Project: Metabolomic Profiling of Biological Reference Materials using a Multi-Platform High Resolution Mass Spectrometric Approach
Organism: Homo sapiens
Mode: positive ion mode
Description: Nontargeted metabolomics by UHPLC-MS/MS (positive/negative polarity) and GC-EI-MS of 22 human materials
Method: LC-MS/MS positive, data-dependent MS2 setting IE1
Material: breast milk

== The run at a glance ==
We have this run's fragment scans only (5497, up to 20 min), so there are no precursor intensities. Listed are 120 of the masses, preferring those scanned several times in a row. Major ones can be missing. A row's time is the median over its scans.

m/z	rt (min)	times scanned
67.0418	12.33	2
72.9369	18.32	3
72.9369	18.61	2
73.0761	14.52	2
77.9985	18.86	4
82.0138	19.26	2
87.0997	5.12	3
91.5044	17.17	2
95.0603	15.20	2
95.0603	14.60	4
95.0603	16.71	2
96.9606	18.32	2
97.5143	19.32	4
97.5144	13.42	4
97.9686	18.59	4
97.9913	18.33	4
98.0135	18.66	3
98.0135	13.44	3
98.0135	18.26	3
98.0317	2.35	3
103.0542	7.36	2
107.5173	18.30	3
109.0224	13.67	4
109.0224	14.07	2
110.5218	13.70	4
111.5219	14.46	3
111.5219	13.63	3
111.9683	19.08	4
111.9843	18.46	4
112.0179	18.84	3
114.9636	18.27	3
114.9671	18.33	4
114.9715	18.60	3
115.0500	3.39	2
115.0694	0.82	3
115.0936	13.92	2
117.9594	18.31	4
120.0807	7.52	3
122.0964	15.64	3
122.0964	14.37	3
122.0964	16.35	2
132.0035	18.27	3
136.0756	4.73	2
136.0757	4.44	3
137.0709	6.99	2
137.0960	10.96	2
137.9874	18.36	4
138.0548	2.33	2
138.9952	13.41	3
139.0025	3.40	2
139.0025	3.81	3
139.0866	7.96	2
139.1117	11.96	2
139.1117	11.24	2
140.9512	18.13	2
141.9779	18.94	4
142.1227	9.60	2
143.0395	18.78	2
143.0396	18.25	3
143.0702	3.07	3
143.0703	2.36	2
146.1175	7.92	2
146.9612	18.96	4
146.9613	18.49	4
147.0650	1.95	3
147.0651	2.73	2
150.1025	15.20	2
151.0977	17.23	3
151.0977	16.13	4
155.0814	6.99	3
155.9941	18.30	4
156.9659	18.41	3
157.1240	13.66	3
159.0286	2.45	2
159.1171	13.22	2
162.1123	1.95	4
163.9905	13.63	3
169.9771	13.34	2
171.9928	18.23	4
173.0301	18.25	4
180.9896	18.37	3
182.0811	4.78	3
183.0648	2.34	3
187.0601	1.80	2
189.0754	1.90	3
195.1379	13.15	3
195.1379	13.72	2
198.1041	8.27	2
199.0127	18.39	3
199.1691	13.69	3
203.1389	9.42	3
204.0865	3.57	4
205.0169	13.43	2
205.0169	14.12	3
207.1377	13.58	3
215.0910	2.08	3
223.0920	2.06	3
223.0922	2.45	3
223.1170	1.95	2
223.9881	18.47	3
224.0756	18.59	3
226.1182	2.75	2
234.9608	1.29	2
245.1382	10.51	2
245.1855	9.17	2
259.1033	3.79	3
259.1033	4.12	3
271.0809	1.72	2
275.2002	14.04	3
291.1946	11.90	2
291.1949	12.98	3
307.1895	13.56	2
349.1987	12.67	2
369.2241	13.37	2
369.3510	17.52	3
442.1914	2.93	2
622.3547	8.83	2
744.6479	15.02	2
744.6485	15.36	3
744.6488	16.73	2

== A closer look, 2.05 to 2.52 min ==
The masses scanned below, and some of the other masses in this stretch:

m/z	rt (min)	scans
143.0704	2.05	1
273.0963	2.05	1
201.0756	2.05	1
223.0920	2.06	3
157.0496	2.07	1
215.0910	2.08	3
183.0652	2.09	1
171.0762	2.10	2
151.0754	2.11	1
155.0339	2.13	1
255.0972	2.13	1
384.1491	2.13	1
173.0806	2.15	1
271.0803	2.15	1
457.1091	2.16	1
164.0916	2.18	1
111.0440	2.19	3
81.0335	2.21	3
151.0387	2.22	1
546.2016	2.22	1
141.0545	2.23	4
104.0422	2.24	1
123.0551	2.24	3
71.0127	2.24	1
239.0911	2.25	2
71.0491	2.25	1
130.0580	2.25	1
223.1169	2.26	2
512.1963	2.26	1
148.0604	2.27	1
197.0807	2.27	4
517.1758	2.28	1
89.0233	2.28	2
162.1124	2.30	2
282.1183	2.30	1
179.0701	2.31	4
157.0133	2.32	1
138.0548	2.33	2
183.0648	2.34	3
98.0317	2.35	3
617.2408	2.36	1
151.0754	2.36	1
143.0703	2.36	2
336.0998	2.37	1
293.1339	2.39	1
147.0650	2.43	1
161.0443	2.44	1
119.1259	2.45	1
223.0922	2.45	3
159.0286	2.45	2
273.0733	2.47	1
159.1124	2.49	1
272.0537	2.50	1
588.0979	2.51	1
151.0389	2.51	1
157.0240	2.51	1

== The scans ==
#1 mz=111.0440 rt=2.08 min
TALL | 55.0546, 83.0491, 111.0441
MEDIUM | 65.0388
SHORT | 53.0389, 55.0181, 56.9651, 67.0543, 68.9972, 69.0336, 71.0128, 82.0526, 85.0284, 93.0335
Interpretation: Composition C6H7O2+; not identified further. Confidence 1.00.
Peak formulas, by exact mass: m/z 111.0441 C6H7O2+ (precursor); m/z 93.0335 C6H5O+ (H2O lost); m/z 85.0284 C4H5O2+ (C2H2 lost); m/z 83.0491 C5H7O+ (CO lost); m/z 69.0336 C4H5O+ (C2H2O lost); m/z 67.0543 C5H7+ (CO2 lost); m/z 65.0388 C5H5+ (CH2O2 lost); m/z 55.0546 C4H7+ (C2O2 lost); m/z 55.0181 C3H3O+ (C3H4O lost); m/z 53.0389 C4H5+ (C2H2O2 lost)

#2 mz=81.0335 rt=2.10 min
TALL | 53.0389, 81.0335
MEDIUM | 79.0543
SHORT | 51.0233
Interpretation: Composition C5H5O+; not identified further. Confidence 1.00.
Peak formulas, by exact mass: m/z 81.0335 C5H5O+ (precursor); m/z 53.0389 C4H5+ (CO lost); m/z 51.0233 C4H3+ (CH2O lost)

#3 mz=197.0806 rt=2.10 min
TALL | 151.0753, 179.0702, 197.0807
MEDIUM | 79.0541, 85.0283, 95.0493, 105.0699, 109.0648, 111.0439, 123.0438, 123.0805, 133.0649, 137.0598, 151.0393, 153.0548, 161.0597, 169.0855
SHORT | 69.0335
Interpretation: Composition C10H13O4+; not identified further. Confidence 1.00.
Peak formulas, by exact mass: m/z 197.0807 C10H13O4+ (precursor); m/z 179.0702 C10H11O3+ (H2O lost); m/z 169.0855 C9H13O3+ (CO lost); m/z 161.0597 C10H9O2+ (2 H2O lost); m/z 153.0548 C8H9O3+ (C2H4O lost); m/z 151.0753 C9H11O2+ (CH2O2 lost); m/z 151.0393 C8H7O3+ (C2H6O lost); m/z 137.0598 C8H9O2+ (C2H4O2 lost); m/z 133.0649 C9H9O+ (CH2O2 + H2O lost); m/z 123.0805 C8H11O+ (C2H2O3 lost); m/z 123.0438 C7H7O2+ (C3H6O2 lost); m/z 111.0439 C6H7O2+ (C4H6O2 lost); m/z 109.0648 C7H9O+ (C3H4O3 lost); m/z 105.0699 C8H9+ (C2H4O4 lost); m/z 95.0493 C6H7O+; m/z 85.0283 C4H5O2+; m/z 79.0541 C6H7+; m/z 69.0335 C4H5O+

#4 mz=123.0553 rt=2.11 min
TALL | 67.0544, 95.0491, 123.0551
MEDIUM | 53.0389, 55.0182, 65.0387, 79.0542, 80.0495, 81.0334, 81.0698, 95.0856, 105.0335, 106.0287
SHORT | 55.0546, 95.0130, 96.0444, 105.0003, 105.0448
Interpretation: Composition C6H7N2O+; not identified further. Confidence 1.00. Class: Pyridines and derivatives.
Peak formulas, by exact mass: m/z 123.0551 C6H7N2O+ (precursor); m/z 106.0287 C6H4NO+ (NH3 lost); m/z 105.0448 C6H5N2+ (H2O lost); m/z 96.0444 C5H6NO+ (HCN lost); m/z 81.0334 C5H5O+ (CH2N2 lost); m/z 80.0495 C5H6N+ (HNCO lost); m/z 67.0544 C5H7+ (CN2O lost); m/z 65.0387 C5H5+ (CH2N2O lost); m/z 55.0182 C3H3O+ (C3H4N2 lost); m/z 53.0389 C4H5+ (C2H2N2O lost)

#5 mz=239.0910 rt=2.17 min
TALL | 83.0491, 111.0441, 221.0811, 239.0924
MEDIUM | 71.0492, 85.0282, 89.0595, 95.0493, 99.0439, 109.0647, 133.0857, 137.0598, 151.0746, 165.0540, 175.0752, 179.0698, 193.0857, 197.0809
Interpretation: Likely formula C12H14O5 ([M+H]+, ion C12H15O5+). Confidence 0.81.
Possible structures for C12H14O5 [M+H]+ (probability): OCc1ccc(COCc2ccc(CO)o2)o1, p=0.12; CC1(OC2(C)CC=C(C=O)O2)CC=C(C=O)O1, p=0.05; CC1OC(OC2C=CC(=O)C(C)O2)C=CC1=O, p=0.05; C1CC(OC2CCCC34OC23O4)C23OC2(C1)O3, p=0.04; not listed, p=0.74
Peak formulas, by exact mass: m/z 239.0924 C12H15O5+ (precursor); m/z 221.0811 C12H13O4+ (H2O lost); m/z 197.0809 C10H13O4+ (C2H2O lost); m/z 193.0857 C11H13O3+ (CH2O2 lost); m/z 179.0698 C10H11O3+ (C2H4O2 lost); m/z 175.0752 C11H11O2+ (CH2O2 + H2O lost); m/z 165.0540 C9H9O3+ (C3H6O2 lost); m/z 151.0746 C9H11O2+ (C3H4O3 lost); m/z 137.0598 C8H9O2+; m/z 111.0441 C6H7O2+; m/z 109.0647 C7H9O+; m/z 99.0439 C5H7O2+; m/z 95.0493 C6H7O+; m/z 89.0595 C4H9O2+; m/z 85.0282 C4H5O2+; m/z 83.0491 C5H7O+; m/z 71.0492 C4H7O+

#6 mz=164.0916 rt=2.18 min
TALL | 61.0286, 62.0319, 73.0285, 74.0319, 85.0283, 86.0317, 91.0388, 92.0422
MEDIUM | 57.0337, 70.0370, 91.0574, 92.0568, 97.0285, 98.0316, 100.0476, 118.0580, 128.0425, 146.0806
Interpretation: Composition C6H14NO4+; not identified further.

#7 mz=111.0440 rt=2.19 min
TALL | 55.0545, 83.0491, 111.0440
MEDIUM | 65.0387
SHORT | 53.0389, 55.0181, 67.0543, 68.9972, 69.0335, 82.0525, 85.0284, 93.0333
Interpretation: Composition C6H7O2+; not identified further. Confidence 1.00.
Peak formulas, by exact mass: m/z 111.0440 C6H7O2+ (precursor); m/z 93.0333 C6H5O+ (H2O lost); m/z 85.0284 C4H5O2+ (C2H2 lost); m/z 83.0491 C5H7O+ (CO lost); m/z 69.0335 C4H5O+ (C2H2O lost); m/z 67.0543 C5H7+ (CO2 lost); m/z 65.0387 C5H5+ (CH2O2 lost); m/z 55.0545 C4H7+ (C2O2 lost); m/z 55.0181 C3H3O+ (C3H4O lost)

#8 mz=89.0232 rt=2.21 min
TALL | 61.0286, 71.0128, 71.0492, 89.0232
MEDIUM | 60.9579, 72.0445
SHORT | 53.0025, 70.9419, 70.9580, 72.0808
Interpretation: Likely formula C3H4O3 ([M+H]+, ion C3H5O3+). Confidence 0.99.
Possible structures for C3H4O3 [M+H]+ (probability): Pyruvic acid, CC(=O)C(=O)O, p=0.49; 3-Oxopropanoic acid, O=CCC(=O)O, p=0.07; not listed, p=0.44
Peak formulas, by exact mass: m/z 89.0232 C3H5O3+ (precursor); m/z 71.0128 C3H3O2+ (H2O lost); m/z 61.0286 C2H5O2+ (CO lost); m/z 53.0025 C3HO+ (2 H2O lost)

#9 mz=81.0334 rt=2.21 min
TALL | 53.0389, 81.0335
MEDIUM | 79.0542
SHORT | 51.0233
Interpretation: Composition C5H5O+; not identified further. Confidence 1.00.
Peak formulas, by exact mass: m/z 81.0335 C5H5O+ (precursor); m/z 53.0389 C4H5+ (CO lost); m/z 51.0233 C4H3+ (CH2O lost)

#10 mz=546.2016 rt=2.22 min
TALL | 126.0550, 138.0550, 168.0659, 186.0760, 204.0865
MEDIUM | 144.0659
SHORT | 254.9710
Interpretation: Tentatively beta-Galp-(1->4)-Glcp-(1->3)-GalpNAc, CC(=O)NC1C(O)OC(CO)C(O)C1OC1OC(CO)C(OC2OC(CO)C(O)C(O)C2O)C(O)C1O or a related isomer (C20H35NO16, [M+H]+). Confidence 0.52.
Peak formulas, by exact mass: m/z 204.0865 C8H14NO5+; m/z 186.0760 C8H12NO4+; m/z 168.0659 C8H10NO3+; m/z 144.0659 C6H10NO3+; m/z 138.0550 C7H8NO2+; m/z 126.0550 C6H8NO2+

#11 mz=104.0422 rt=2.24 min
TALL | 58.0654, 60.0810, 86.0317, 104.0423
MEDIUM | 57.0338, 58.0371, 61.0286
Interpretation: Best ion formula, uncertain: C4H7O3+. The selected precursor is its M+1 isotope peak.

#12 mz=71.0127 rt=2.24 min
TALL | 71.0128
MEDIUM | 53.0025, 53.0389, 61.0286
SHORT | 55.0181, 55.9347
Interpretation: Appears at about the same time as scan 8, and together they fit one molecule, C3H4O3, as [M+H]+ there and [M+H-H2O]+ here. That would make the ion C3H3O2+.

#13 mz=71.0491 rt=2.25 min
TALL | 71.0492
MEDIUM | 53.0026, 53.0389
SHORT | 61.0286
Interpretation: Best ion formula, uncertain: C4H7O+. Confidence 0.87.
Possible structures for C4H8O2 [M+H-H2O]+ (probability): Ethyl acetate, CCOC(C)=O, p=0.18; butyrate, CCCC(=O)O, p=0.05; 4-Hydroxy-2-butanone, CC(=O)CCO, p=0.04; isobutanoate, CC(C)C(=O)O, p=0.03; not listed, p=0.70
Peak formulas, by exact mass: m/z 71.0492 C4H7O+ (precursor); m/z 53.0389 C4H5+ (H2O lost)

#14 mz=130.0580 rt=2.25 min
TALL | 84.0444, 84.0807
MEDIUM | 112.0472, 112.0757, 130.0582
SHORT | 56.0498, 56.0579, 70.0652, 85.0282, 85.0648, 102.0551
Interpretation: Not annotated.

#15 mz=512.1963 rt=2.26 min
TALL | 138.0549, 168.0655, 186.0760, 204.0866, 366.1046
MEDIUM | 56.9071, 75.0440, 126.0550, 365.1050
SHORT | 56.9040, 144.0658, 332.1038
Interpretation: Tentatively globo-H, CC(=O)NC1C(O)OC(CO)C(O)C1OC1OC(CO)C(O)C(O)C1OC1OC(C)C(O)C(O)C1O or a related isomer (C20H35NO15, [M+H-H2O]+). Confidence 0.52. Class: Organooxygen compounds.
Possible structures for C20H35NO15 [M+H-H2O]+ (probability): globo-H, CC(=O)NC1C(O)OC(CO)C(O)C1OC1OC(CO)C(O)C(O)C1OC1OC(C)C(O)C(O)C1O, p=0.31; Glycan Le-X Trisaccharide, CC(=O)NC1C(O)OC(CO)C(OC2OC(CO)C(O)C(O)C2O)C1OC1OC(C)C(O)C(O)C1O, p=0.08; Glycan Le-A Trisaccharide, CC(=O)NC1C(O)OC(CO)C(OC2OC(C)C(O)C(O)C2O)C1OC1OC(CO)C(O)C(O)C1O, p=0.06; not listed, p=0.55
Peak formulas, by exact mass: m/z 204.0866 C8H14NO5+; m/z 186.0760 C8H12NO4+; m/z 168.0655 C8H10NO3+; m/z 144.0658 C6H10NO3+; m/z 138.0549 C7H8NO2+; m/z 126.0550 C6H8NO2+; m/z 75.0440 C3H7O2+

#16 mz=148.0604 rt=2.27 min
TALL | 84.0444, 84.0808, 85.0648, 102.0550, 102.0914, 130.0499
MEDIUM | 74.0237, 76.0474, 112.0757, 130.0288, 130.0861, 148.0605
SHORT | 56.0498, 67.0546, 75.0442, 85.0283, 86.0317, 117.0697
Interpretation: [M+H]+ of C5H9NO4; best candidate, uncertain: glutamic acid, NC(CCC(=O)O)C(=O)O. Confidence 0.55. Class: Carboxylic acids and derivatives.
Possible structures for C5H9NO4 [M+H]+ (probability): glutamic acid, NC(CCC(=O)O)C(=O)O, p=0.55; 4-Hydroxyglutamate semialdehyde, NC(CC(O)C=O)C(=O)O, p=0.08; threo-beta-Methylaspartic acid, CC(C(=O)O)C(N)C(=O)O, p=0.06; 5-amino-5-hydroxy-4-oxopentanoic acid, NC(O)C(=O)CCC(=O)O, p=0.04; not listed, p=0.27
Peak formulas, by exact mass: m/z 148.0605 C5H10NO4+ (precursor); m/z 130.0499 C5H8NO3+ (H2O lost); m/z 102.0550 C4H8NO2+ (CH2O2 lost); m/z 85.0283 C4H5O2+ (CH5NO2 lost); m/z 84.0444 C4H6NO+ (CH2O2 + H2O lost); m/z 75.0442 C3H7O2+ (C2H3NO2 lost); m/z 74.0237 C2H4NO2+ (C3H6O2 lost); m/z 56.0498 C3H6N+ (C2H4O4 lost)

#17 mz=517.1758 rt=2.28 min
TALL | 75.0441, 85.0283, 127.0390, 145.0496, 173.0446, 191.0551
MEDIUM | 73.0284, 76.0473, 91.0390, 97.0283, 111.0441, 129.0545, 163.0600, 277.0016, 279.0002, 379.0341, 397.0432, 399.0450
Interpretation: Likely formula C19H32O16 ([M+H]+, ion C19H33O16+). Confidence 0.88. Class: Organooxygen compounds.
Peak formulas, by exact mass: m/z 191.0551 C7H11O6+; m/z 173.0446 C7H9O5+; m/z 163.0600 C6H11O5+; m/z 145.0496 C6H9O4+; m/z 129.0545 C6H9O3+; m/z 127.0390 C6H7O3+; m/z 111.0441 C6H7O2+; m/z 97.0283 C5H5O2+; m/z 91.0390 C3H7O3+; m/z 85.0283 C4H5O2+; m/z 75.0441 C3H7O2+; m/z 73.0284 C3H5O2+

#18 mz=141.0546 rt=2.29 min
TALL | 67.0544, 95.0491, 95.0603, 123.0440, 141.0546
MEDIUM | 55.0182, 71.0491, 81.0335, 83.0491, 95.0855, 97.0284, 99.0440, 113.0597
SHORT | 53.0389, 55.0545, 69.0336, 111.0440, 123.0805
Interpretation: Composition C7H9O3+; not identified further. Confidence 1.00.
Peak formulas, by exact mass: m/z 141.0546 C7H9O3+ (precursor); m/z 123.0440 C7H7O2+ (H2O lost); m/z 113.0597 C6H9O2+ (CO lost); m/z 111.0440 C6H7O2+ (CH2O lost); m/z 99.0440 C5H7O2+ (C2H2O lost); m/z 97.0284 C5H5O2+ (C2H4O lost); m/z 95.0491 C6H7O+ (CH2O2 lost); m/z 83.0491 C5H7O+ (C2H2O2 lost); m/z 81.0335 C5H5O+ (C2H4O2 lost); m/z 71.0491 C4H7O+ (C3H2O2 lost); m/z 69.0336 C4H5O+ (C3H4O2 lost); m/z 67.0544 C5H7+ (C2H2O3 lost); m/z 55.0182 C3H3O+ (C4H6O2 lost); m/z 53.0389 C4H5+ (C3H4O3 lost)

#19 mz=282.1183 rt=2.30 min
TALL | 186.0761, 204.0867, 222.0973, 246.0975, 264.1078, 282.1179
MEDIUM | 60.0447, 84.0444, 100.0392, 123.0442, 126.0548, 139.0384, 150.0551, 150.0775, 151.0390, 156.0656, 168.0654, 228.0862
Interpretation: Likely formula C10H19NO8 ([M+H]+, ion C10H20NO8+). Confidence 1.00.
Possible structures for C10H19NO8 [M+H]+ (probability): 4-acetamido-3,5,6,7,8-pentahydroxyoctanoic acid, CC(=O)NC(C(O)CC(=O)O)C(O)C(O)C(O)CO, p=0.18; not listed, p=0.82
Peak formulas, by exact mass: m/z 282.1179 C10H20NO8+ (precursor); m/z 264.1078 C10H18NO7+ (H2O lost); m/z 246.0975 C10H16NO6+ (2 H2O lost); m/z 228.0862 C10H14NO5+ (3 H2O lost); m/z 222.0973 C8H16NO6+ (C2H4O2 lost); m/z 204.0867 C8H14NO5+ (C2H6O3 lost); m/z 186.0761 C8H12NO4+; m/z 168.0654 C8H10NO3+; m/z 156.0656 C7H10NO3+; m/z 151.0390 C8H7O3+; m/z 150.0551 C8H8NO2+; m/z 139.0384 C7H7O3+; m/z 126.0548 C6H8NO2+; m/z 123.0442 C7H7O2+; m/z 100.0392 C4H6NO2+; m/z 84.0444 C4H6NO+; m/z 60.0447 C2H6NO+

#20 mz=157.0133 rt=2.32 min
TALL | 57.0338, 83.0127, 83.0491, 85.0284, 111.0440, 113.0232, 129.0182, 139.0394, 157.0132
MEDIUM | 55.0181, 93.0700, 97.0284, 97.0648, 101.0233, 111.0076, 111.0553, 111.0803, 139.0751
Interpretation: Best ion formula, uncertain: C6H5O5+. Confidence 0.84.
Peak formulas, by exact mass: m/z 157.0132 C6H5O5+ (precursor); m/z 129.0182 C5H5O4+ (CO lost); m/z 113.0232 C5H5O3+ (CO2 lost); m/z 111.0076 C5H3O3+ (CH2O2 lost); m/z 101.0233 C4H5O3+ (C2O2 lost); m/z 85.0284 C4H5O2+ (C2O3 lost); m/z 83.0127 C4H3O2+ (C2H2O3 lost); m/z 57.0338 C3H5O+ (C3O4 lost); m/z 55.0181 C3H3O+

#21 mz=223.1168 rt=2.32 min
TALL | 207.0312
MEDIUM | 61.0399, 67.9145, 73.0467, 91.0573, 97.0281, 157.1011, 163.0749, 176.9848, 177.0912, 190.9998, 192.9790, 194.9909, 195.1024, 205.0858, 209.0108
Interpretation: Likely siloxane background ion. Confidence 0.95.

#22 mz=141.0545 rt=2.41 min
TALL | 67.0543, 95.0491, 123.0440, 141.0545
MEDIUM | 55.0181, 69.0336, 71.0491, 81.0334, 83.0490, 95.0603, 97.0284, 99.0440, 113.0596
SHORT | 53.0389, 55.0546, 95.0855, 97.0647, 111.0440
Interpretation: Level 3: related to the [M+H-H2O]+ ion of Monomethyl glutaric acid, COC(=O)CCCC(=O)O, with +C (+12.0000 Da). Ion formula C7H9O3+. The formula is firmer than the structure.
Peak formulas, by exact mass: m/z 141.0545 C7H9O3+ (precursor); m/z 123.0440 C7H7O2+ (H2O lost); m/z 111.0440 C6H7O2+ (CH2O lost); m/z 99.0440 C5H7O2+ (C2H2O lost); m/z 97.0284 C5H5O2+ (C2H4O lost); m/z 95.0491 C6H7O+ (CH2O2 lost); m/z 83.0490 C5H7O+ (C2H2O2 lost); m/z 81.0334 C5H5O+ (C2H4O2 lost); m/z 71.0491 C4H7O+ (C3H2O2 lost); m/z 69.0336 C4H5O+ (C3H4O2 lost); m/z 67.0543 C5H7+ (C2H2O3 lost); m/z 55.0546 C4H7+ (C3H2O3 lost); m/z 55.0181 C3H3O+ (C4H6O2 lost); m/z 53.0389 C4H5+ (C3H4O3 lost)

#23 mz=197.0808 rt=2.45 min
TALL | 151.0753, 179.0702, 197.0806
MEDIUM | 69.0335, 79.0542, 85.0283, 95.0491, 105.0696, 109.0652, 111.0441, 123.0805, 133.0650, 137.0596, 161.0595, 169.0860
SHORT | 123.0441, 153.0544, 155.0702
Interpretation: Level 3: related to the [M+H]+ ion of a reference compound, CC(C(=O)O)=C1CCC2(C)CCC(=O)C(C)C2C1=O, with -C5H8 (-68.0626 Da). Likely C10H12O4, observed as [M+H]+. Treat the relationship as a lead only.
Peak formulas, by exact mass: m/z 197.0806 C10H13O4+ (precursor); m/z 179.0702 C10H11O3+ (H2O lost); m/z 169.0860 C9H13O3+ (CO lost); m/z 161.0595 C10H9O2+ (2 H2O lost); m/z 151.0753 C9H11O2+ (CH2O2 lost); m/z 137.0596 C8H9O2+ (C2H4O2 lost); m/z 133.0650 C9H9O+ (CH2O2 + H2O lost); m/z 123.0805 C8H11O+ (C2H2O3 lost); m/z 123.0441 C7H7O2+ (C3H6O2 lost); m/z 109.0652 C7H9O+ (C3H4O3 lost); m/z 105.0696 C8H9+ (C2H4O4 lost); m/z 95.0491 C6H7O+; m/z 79.0542 C6H7+; m/z 69.0335 C4H5O+

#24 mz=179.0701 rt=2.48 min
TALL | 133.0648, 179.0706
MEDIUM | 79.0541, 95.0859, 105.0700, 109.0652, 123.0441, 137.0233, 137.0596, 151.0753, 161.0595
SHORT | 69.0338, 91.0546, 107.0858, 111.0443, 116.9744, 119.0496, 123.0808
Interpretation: Composition C10H11O3+; not identified further. Confidence 1.00.
Peak formulas, by exact mass: m/z 179.0706 C10H11O3+ (precursor); m/z 161.0595 C10H9O2+ (H2O lost); m/z 151.0753 C9H11O2+ (CO lost); m/z 137.0596 C8H9O2+ (C2H2O lost); m/z 137.0233 C7H5O3+ (C3H6 lost); m/z 133.0648 C9H9O+ (CH2O2 lost); m/z 123.0808 C8H11O+ (C2O2 lost); m/z 123.0441 C7H7O2+ (C3H4O lost); m/z 119.0496 C8H7O+ (C2H4O2 lost); m/z 111.0443 C6H7O2+ (C4H4O lost); m/z 109.0652 C7H9O+ (C3H2O2 lost); m/z 107.0858 C8H11+ (C2O3 lost); m/z 105.0700 C8H9+ (C2H2O3 lost); m/z 95.0859 C7H11+ (C3O3 lost); m/z 91.0546 C7H7+ (C3H4O3 lost); m/z 79.0541 C6H7+; m/z 69.0338 C4H5O+

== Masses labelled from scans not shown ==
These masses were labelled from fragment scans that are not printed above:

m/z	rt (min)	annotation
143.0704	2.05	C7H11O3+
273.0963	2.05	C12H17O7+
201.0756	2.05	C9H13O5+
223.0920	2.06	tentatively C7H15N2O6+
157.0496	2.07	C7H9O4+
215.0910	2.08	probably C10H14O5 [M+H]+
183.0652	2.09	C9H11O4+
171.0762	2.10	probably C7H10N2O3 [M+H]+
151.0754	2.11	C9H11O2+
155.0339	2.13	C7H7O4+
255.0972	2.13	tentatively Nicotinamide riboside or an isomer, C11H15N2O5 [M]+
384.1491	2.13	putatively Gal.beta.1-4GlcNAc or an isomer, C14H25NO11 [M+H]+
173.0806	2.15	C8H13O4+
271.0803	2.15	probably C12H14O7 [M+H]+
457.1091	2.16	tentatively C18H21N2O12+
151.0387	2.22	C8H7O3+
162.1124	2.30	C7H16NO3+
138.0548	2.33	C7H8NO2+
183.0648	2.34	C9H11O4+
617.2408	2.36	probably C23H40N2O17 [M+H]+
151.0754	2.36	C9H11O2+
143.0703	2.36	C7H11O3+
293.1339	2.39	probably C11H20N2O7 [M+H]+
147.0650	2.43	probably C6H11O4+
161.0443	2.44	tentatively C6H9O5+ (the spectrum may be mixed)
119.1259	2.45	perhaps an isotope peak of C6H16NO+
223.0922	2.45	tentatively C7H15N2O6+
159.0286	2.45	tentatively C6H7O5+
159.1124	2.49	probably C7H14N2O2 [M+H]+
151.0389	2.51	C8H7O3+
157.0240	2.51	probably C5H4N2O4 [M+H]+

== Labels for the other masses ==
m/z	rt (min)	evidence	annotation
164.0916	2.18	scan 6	probably C6H14NO4+
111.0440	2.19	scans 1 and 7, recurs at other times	C6H7O2+ (perhaps background, or a peak's tail)
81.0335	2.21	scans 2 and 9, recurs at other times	C5H5O+ (perhaps background, or a peak's tail)
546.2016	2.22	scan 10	tentatively beta-Galp-(1->4)-Glcp-(1->3)-GalpNAc or an isomer, C20H35NO16 [M+H]+
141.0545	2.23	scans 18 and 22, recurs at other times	C7H9O3+ (perhaps background, or a peak's tail)
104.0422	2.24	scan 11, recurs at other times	perhaps an isotope peak of C4H7O3+ (perhaps background, or a peak's tail)
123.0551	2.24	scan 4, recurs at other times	C6H7N2O+ (perhaps background, or a peak's tail)
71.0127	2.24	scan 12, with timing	probably [M+H-H2O]+ of the molecule that gives 89.0233 (C3H4O3)
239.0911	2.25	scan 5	probably C12H14O5 [M+H]+
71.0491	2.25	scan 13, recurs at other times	tentatively C4H7O+ (perhaps background, or a peak's tail)
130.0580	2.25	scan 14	unknown
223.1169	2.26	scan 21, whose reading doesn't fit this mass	unknown
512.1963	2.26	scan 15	tentatively globo-H or an isomer, C20H35NO15 [M+H-H2O]+
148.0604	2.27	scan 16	tentatively glutamic acid, C5H9NO4 [M+H]+
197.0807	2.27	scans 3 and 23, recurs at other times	probably C10H12O4 [M+H]+ (perhaps background, or a peak's tail)
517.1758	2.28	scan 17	probably C19H32O16 [M+H]+
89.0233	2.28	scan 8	probably C3H4O3 [M+H]+
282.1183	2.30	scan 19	probably C10H19NO8 [M+H]+
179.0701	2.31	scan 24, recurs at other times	C10H11O3+ (perhaps background, or a peak's tail)
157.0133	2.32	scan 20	tentatively C6H5O5+
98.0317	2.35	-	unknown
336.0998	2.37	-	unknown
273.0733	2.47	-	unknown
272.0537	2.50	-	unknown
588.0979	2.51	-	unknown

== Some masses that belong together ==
- At 2.28 min, 2 masses probably come from one molecule, C3H4O3: 89.0233 [M+H]+ and 71.0127 [M+H-H2O]+.